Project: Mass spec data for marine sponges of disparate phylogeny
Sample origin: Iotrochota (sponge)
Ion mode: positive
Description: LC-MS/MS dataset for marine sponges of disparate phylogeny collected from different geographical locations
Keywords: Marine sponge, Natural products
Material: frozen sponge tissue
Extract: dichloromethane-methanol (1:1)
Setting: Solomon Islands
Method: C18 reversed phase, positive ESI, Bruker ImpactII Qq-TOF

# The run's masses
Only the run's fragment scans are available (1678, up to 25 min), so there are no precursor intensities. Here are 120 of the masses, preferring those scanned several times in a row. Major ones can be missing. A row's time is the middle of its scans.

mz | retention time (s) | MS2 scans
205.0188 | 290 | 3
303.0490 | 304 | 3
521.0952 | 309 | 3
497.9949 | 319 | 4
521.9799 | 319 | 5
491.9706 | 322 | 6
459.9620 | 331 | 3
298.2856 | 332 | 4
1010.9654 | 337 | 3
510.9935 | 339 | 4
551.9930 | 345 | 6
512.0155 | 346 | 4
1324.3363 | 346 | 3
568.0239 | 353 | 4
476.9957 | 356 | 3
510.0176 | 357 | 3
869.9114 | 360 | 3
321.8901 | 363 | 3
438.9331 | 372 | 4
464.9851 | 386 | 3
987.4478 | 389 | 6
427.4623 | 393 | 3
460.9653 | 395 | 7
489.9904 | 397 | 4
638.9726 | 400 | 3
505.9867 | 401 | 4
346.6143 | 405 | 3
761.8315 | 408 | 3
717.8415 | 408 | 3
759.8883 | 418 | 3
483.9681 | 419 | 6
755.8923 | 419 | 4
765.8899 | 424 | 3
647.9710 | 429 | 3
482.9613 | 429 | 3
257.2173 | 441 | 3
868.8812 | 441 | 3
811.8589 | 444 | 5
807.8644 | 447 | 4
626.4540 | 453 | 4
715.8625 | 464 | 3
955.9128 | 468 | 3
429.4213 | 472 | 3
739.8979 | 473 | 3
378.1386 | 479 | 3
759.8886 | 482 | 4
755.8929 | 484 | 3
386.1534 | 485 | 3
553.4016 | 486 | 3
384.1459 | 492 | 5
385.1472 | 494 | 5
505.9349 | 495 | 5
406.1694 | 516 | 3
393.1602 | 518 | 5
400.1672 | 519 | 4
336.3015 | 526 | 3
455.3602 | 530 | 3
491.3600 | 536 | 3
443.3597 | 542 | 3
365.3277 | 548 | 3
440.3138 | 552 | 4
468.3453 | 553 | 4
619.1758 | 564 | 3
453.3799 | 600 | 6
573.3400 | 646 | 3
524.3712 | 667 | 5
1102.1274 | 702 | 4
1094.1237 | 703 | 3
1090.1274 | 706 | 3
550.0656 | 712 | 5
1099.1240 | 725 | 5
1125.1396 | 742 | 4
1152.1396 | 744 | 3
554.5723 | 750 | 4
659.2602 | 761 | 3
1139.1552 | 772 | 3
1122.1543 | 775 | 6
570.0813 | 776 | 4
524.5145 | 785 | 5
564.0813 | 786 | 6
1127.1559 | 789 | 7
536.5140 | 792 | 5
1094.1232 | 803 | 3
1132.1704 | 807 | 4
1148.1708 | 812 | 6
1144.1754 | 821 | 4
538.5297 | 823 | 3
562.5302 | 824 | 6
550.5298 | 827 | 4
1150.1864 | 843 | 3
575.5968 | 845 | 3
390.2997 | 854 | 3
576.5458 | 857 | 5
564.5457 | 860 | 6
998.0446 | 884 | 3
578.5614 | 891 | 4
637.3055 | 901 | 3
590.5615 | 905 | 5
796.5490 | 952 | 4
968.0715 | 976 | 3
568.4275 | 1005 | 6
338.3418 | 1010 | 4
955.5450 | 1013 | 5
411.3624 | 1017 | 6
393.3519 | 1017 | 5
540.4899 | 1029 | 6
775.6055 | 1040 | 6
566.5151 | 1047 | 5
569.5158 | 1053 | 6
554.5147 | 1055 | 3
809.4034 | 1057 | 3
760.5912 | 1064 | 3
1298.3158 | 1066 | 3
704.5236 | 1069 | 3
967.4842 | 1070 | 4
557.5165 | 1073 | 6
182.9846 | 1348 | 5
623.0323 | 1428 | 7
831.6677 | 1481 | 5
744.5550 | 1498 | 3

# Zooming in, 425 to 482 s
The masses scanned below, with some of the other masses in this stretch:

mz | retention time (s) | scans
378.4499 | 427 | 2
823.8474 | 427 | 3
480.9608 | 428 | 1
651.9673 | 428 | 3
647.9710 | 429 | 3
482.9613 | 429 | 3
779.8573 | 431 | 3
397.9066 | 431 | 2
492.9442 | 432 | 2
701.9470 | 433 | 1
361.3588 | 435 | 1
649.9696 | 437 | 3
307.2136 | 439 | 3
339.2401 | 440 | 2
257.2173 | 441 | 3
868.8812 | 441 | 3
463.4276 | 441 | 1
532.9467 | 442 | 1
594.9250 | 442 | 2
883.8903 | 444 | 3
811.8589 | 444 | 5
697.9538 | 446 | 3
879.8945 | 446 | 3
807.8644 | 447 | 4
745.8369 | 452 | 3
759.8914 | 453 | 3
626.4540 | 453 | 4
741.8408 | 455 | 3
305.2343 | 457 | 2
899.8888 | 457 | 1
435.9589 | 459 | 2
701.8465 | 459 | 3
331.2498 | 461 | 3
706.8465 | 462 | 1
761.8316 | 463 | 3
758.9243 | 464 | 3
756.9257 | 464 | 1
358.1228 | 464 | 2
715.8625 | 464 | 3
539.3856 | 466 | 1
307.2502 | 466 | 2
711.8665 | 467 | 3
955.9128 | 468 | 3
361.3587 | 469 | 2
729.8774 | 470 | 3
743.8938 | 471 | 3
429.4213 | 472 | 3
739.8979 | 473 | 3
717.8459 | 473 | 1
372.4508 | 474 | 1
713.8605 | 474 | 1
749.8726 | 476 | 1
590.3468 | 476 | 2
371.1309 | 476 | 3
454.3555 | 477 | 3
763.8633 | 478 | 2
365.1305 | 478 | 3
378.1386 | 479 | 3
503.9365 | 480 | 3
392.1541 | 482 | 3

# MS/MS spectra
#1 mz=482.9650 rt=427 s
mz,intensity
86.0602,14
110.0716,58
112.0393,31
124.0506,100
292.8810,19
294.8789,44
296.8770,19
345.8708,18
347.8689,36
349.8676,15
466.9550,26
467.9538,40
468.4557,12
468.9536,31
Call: Low-mass fragments fit 112.0393 C5H6NO2+, 86.0602 C4H8NO+.

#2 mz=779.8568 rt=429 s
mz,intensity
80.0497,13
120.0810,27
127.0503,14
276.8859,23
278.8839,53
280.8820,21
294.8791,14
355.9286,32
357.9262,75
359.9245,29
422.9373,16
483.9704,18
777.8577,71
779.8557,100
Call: Low-mass fragments fit 120.0810 C8H10N+, 80.0497 C5H6N+.

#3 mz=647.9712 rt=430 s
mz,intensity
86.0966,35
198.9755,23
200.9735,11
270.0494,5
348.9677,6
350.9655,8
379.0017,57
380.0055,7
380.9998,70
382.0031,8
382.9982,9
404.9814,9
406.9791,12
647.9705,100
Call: Ion formula probably C23H29Br3N3O4+. Confidence 0.87. Class: Phenol ethers.
Annotated peaks:
- 647.9705: C23H29Br3N3O4+ (precursor)
- 404.9814: C14H19Br2N2O2+
- 382.9982: C17H21Br2+
- 379.0017: C13H21Br2N2O+
- 198.9755: C8H8BrO+
- 86.0966: C5H12N+

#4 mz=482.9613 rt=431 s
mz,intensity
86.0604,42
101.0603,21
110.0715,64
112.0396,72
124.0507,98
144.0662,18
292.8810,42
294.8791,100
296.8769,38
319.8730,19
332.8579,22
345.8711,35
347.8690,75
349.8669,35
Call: Reads as inorganic or metal-containing ion. Confidence 0.80.

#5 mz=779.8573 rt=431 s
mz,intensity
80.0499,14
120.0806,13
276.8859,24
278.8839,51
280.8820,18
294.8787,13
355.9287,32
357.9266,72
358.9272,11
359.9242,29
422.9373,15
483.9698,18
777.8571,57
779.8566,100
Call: Low-mass fragments fit 120.0806 C8H10N+, 80.0499 C5H6N+.

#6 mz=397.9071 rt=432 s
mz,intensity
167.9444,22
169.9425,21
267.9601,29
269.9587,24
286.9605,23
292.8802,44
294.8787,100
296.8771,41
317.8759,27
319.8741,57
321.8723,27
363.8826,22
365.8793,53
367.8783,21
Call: Reads as inorganic or metal-containing ion. Confidence 0.80.

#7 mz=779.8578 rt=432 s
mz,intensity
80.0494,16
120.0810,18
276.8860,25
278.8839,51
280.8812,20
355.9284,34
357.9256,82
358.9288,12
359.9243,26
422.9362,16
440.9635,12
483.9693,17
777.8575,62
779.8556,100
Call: Low-mass fragments fit 120.0810 C8H10N+, 80.0494 C5H6N+.

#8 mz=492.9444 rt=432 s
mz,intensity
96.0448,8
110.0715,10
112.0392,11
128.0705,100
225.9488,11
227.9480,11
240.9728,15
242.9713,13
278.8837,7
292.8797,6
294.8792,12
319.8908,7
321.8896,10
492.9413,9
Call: Low-mass fragments fit 128.0705 C6H10NO2+, 112.0392 C5H6NO2+, 96.0448 C5H6NO+.

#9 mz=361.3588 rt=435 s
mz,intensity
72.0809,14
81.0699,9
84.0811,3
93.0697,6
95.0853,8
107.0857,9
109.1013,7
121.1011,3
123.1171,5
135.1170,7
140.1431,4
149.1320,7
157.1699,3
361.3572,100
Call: C24H45N2+; most likely C24H44N2 as [M+H]+. No structure assigned. Confidence 0.91.
Annotated peaks:
- 361.3572: C24H45N2+ (precursor)
- 157.1699: C9H21N2+
- 149.1320: C11H17+
- 140.1431: C9H18N+
- 135.1170: C10H15+
- 123.1171: C9H15+
- 121.1011: C9H13+
- 109.1013: C8H13+
- 107.0857: C8H11+
- 95.0853: C7H11+
- 93.0697: C7H9+
- 84.0811: C5H10N+
- 81.0699: C6H9+
- 72.0809: C4H10N+

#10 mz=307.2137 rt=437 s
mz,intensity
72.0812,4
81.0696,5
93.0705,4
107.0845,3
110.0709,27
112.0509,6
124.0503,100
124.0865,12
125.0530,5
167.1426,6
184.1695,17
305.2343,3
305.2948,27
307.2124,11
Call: Low-mass fragments fit 124.0865 C6H10N3+, 110.0709 C5H8N3+, 81.0696 C6H9+. Tentative formulas, best first: C16H27N4O2+, score 0.12.

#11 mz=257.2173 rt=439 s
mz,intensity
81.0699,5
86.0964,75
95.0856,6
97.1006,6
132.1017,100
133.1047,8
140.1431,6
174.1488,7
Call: Unknown.

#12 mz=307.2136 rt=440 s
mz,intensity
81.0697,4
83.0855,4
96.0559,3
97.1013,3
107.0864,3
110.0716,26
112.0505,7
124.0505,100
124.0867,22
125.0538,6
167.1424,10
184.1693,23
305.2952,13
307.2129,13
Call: Ion formula probably C19H28N2Na+. This ion alone may not settle the call. Much of the strong signal is not assigned to this ion.

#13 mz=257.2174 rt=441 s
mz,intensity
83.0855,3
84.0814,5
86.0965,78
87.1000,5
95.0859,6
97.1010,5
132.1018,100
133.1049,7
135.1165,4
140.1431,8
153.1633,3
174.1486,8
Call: No annotation.

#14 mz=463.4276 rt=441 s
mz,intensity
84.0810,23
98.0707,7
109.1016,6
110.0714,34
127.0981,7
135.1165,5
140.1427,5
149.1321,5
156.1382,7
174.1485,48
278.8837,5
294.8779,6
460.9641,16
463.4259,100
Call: Low-mass fragments fit 156.1382 C9H18NO+, 149.1321 C11H17+, 140.1427 C9H18N+, 135.1165 C10H15+, 109.1016 C8H13+, 98.0707 C4H8N3+, 84.0810 C5H10N+.

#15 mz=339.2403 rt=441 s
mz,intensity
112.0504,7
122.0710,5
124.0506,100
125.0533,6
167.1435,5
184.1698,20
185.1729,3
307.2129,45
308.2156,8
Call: Ion formula probably C20H32N2NaO+. This ion alone may not settle the call. Much of the strong signal is not assigned to this ion.

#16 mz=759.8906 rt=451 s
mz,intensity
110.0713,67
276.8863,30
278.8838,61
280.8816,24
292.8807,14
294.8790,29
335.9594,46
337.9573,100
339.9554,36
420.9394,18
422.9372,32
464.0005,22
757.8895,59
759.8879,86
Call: No confident match or formula.

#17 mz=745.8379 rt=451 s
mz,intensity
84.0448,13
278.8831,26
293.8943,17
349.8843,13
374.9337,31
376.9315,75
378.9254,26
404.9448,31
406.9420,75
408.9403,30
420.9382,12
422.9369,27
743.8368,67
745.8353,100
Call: Low-mass fragments fit 84.0448 C4H6NO+.

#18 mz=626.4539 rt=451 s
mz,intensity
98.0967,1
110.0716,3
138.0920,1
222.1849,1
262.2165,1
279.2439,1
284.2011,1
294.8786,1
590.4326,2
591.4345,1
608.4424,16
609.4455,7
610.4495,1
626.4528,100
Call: C37H60N3O5+; most likely C37H59N3O5 as [M+H]+. No structure assigned. Confidence 0.70.
Annotated peaks:
- 626.4528: C37H60N3O5+ (precursor)
- 608.4424: C37H58N3O4+ loss of H2O
- 590.4326: C37H56N3O3+ loss of 2 H2O
- 284.2011: C19H26NO+
- 279.2439: C17H31N2O+
- 262.2165: C17H28NO+
- 222.1849: C14H24NO+
- 138.0920: C8H12NO+
- 110.0716: C5H8N3+
- 98.0967: C6H12N+
Possible structures for C37H59N3O5 [M+H]+ (probability):
- CCCCCC1C=CC(CCCCCC(C(=O)O)C(O)CCC2(O)CC(CC3=CCNC(N)=C3)CC2CC2=NC=CC2)C(O)C1 (in silico): 14%
- CCCCCC1C=CC(CCCCCC(C(=O)O)C(O)C2C=CC3C(Cc4ccnc(N)c4)C(CNCC)CC3(O)C2)C(O)C1: 3%
- none of these: 83%

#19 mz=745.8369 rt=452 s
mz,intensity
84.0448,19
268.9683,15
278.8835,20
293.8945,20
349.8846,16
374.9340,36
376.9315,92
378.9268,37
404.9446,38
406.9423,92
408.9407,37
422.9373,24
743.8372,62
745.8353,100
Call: Low-mass fragments fit 84.0448 C4H6NO+.

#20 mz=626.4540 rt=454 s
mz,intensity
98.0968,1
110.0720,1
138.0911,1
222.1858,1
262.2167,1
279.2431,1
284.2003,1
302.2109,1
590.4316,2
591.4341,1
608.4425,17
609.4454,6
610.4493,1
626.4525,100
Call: C37H60N3O5+; most likely C37H59N3O5 as [M+H]+. No structure assigned. Confidence 0.70.
Annotated peaks:
- 626.4525: C37H60N3O5+ (precursor)
- 608.4425: C37H58N3O4+ loss of H2O
- 590.4316: C37H56N3O3+ loss of 2 H2O
- 302.2109: C19H28NO2+
- 284.2003: C19H26NO+
- 279.2431: C17H31N2O+
- 262.2167: C17H28NO+
- 222.1858: C14H24NO+
- 138.0911: C8H12NO+
- 98.0968: C6H12N+
Possible structures for C37H59N3O5 [M+H]+ (probability):
- CCCCCC1C=CC(CCCCCC(C(=O)O)C(O)CCC2(O)CC(CC3=CCNC(N)=C3)CC2CC2=NC=CC2)C(O)C1 (in silico): 14%
- CCCCCC1C=CC(CCCCCC(C(=O)O)C(O)C2C=CC3C(Cc4ccnc(N)c4)C(CNCC)CC3(O)C2)C(O)C1: 3%
- none of these: 83%

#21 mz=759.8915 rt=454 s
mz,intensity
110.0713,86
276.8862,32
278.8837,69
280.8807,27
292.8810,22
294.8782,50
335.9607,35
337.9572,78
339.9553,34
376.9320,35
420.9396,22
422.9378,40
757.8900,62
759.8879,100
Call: No confident match or formula.

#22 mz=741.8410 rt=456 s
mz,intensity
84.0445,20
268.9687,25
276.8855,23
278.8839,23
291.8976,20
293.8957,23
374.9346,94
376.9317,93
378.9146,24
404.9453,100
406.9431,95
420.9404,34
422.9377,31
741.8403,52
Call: Low-mass fragments fit 84.0445 C4H6NO+.

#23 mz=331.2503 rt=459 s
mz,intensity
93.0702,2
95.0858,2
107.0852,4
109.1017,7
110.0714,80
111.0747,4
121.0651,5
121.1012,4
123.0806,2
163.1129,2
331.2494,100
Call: Low-mass fragments fit 121.1012 C9H13+, 121.0651 C8H9O+, 109.1017 C8H13+, 107.0852 C8H11+.

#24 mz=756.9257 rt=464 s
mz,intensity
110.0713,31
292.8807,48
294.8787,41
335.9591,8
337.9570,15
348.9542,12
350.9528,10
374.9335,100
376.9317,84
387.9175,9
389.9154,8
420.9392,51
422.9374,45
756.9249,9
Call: Not annotated.

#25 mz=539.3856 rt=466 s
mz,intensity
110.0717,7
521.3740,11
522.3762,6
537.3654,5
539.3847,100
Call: Ion formula probably C33H51N2O4+. Confidence 0.72.
Annotated peaks:
- 539.3847: C33H51N2O4+ (precursor)
- 521.3740: C33H49N2O3+ loss of H2O
Possible structures for C33H50N2O4 [M+H]+ (probability):
- CCCCCCOc1ccc(C(CCCCCCCC(=NO)c2ccc(OCCCCCC)cc2)=NO)cc1: 7%
- COc1cc(C=NNC(=O)CCC(C)C2CCC3C4C(O)CC5CC(O)CCC5(C)C4CCC23C)ccc1C: 5%
- none of these: 88%

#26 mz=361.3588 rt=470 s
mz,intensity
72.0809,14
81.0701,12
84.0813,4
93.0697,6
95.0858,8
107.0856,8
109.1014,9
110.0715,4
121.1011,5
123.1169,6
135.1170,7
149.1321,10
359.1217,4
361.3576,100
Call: C24H45N2+; most likely C24H44N2 as [M+H]+. No structure assigned. Confidence 0.90.
Annotated peaks:
- 361.3576: C24H45N2+ (precursor)
- 149.1321: C11H17+
- 135.1170: C10H15+
- 123.1169: C9H15+
- 121.1011: C9H13+
- 109.1014: C8H13+
- 107.0856: C8H11+
- 95.0858: C7H11+
- 93.0697: C7H9+
- 84.0813: C5H10N+
- 81.0701: C6H9+
- 72.0809: C4H10N+

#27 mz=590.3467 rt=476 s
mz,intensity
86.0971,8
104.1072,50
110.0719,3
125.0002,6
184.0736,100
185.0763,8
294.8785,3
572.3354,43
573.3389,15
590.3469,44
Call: C29H53NO9P+; most likely C29H52NO9P as [M+H]+. No structure assigned. Confidence 0.79.
Annotated peaks:
- 590.3469: C29H53NO9P+ (precursor)
- 572.3354: C29H51NO8P+ loss of H2O
- 184.0736: C5H15NO4P+
- 125.0002: C2H6O4P+
- 104.1072: C5H14NO+
- 86.0971: C5H12N+
Possible structures for C29H52NO9P [M+H]+ (probability):
- CCCCCCC=CC1C2CC(OO2)C1CC=CCCCCC(=O)OC(CO)COP(=O)([O-])OCC[N+](C)(C)C (in silico): 4%
- C=CC1(C)CC(=O)C2C3(C)CCCC(C)(C)C3C(O)C(OCC(COP(=O)([O-])OCC[N+](C)(C)C)OC)C2(C)O1: 4%
- none of these: 92%

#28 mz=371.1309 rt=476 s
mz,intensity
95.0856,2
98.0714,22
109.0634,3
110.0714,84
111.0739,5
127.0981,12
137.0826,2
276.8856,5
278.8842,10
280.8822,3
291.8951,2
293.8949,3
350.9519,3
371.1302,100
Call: No confident match or formula.

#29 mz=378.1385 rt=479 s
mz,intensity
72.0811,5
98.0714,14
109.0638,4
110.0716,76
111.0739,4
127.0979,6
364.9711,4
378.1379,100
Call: Low-mass fragments fit 72.0811 C4H10N+.

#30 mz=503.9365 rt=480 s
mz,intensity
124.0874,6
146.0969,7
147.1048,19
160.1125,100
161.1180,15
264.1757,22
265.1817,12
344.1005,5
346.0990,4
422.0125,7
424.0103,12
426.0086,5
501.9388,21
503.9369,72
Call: Low-mass fragments fit 160.1125 C11H14N+, 146.0969 C10H12N+.

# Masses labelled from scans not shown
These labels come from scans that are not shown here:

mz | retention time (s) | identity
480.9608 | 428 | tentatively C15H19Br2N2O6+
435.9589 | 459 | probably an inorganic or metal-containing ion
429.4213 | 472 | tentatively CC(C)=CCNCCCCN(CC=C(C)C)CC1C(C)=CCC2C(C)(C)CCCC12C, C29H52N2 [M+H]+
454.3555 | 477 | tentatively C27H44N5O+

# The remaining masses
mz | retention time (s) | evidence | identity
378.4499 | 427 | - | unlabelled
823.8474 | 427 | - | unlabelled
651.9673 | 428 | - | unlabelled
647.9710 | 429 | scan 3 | tentatively C23H29Br3N3O4+
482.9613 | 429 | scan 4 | probably an inorganic or metal-containing ion
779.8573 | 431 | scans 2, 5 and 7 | unlabelled
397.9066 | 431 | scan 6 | probably an inorganic or metal-containing ion
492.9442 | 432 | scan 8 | unlabelled
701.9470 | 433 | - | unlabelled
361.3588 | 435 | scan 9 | probably C24H44N2 [M+H]+
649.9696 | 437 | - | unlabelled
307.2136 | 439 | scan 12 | tentatively C19H28N2Na+ (the spectrum may be mixed)
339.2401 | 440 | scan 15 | tentatively C20H32N2NaO+ (the spectrum may be mixed)
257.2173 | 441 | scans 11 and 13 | unlabelled
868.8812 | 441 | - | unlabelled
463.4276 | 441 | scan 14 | unlabelled
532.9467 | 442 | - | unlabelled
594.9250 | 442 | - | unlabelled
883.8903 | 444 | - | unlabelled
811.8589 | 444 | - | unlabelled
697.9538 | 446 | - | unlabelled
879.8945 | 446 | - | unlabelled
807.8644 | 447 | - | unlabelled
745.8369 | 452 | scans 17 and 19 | unlabelled
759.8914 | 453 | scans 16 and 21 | unlabelled
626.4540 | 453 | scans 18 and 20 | probably C37H59N3O5 [M+H]+
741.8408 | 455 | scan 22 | unlabelled
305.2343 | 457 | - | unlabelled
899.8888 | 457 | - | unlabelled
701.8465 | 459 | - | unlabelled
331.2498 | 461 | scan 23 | unlabelled
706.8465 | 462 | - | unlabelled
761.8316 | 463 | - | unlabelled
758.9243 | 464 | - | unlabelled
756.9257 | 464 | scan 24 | unlabelled
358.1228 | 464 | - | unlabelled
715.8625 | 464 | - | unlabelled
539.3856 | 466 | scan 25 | tentatively C33H51N2O4+
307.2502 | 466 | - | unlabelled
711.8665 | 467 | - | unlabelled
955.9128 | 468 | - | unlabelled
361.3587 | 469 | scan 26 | probably C24H44N2 [M+H]+
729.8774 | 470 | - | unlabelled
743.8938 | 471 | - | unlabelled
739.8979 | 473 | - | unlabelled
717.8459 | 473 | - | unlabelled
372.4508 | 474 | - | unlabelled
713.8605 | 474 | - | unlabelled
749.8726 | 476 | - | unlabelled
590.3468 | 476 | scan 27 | probably C29H52NO9P [M+H]+
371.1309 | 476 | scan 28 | unlabelled
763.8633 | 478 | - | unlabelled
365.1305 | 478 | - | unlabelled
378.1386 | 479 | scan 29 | unlabelled
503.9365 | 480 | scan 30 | unlabelled
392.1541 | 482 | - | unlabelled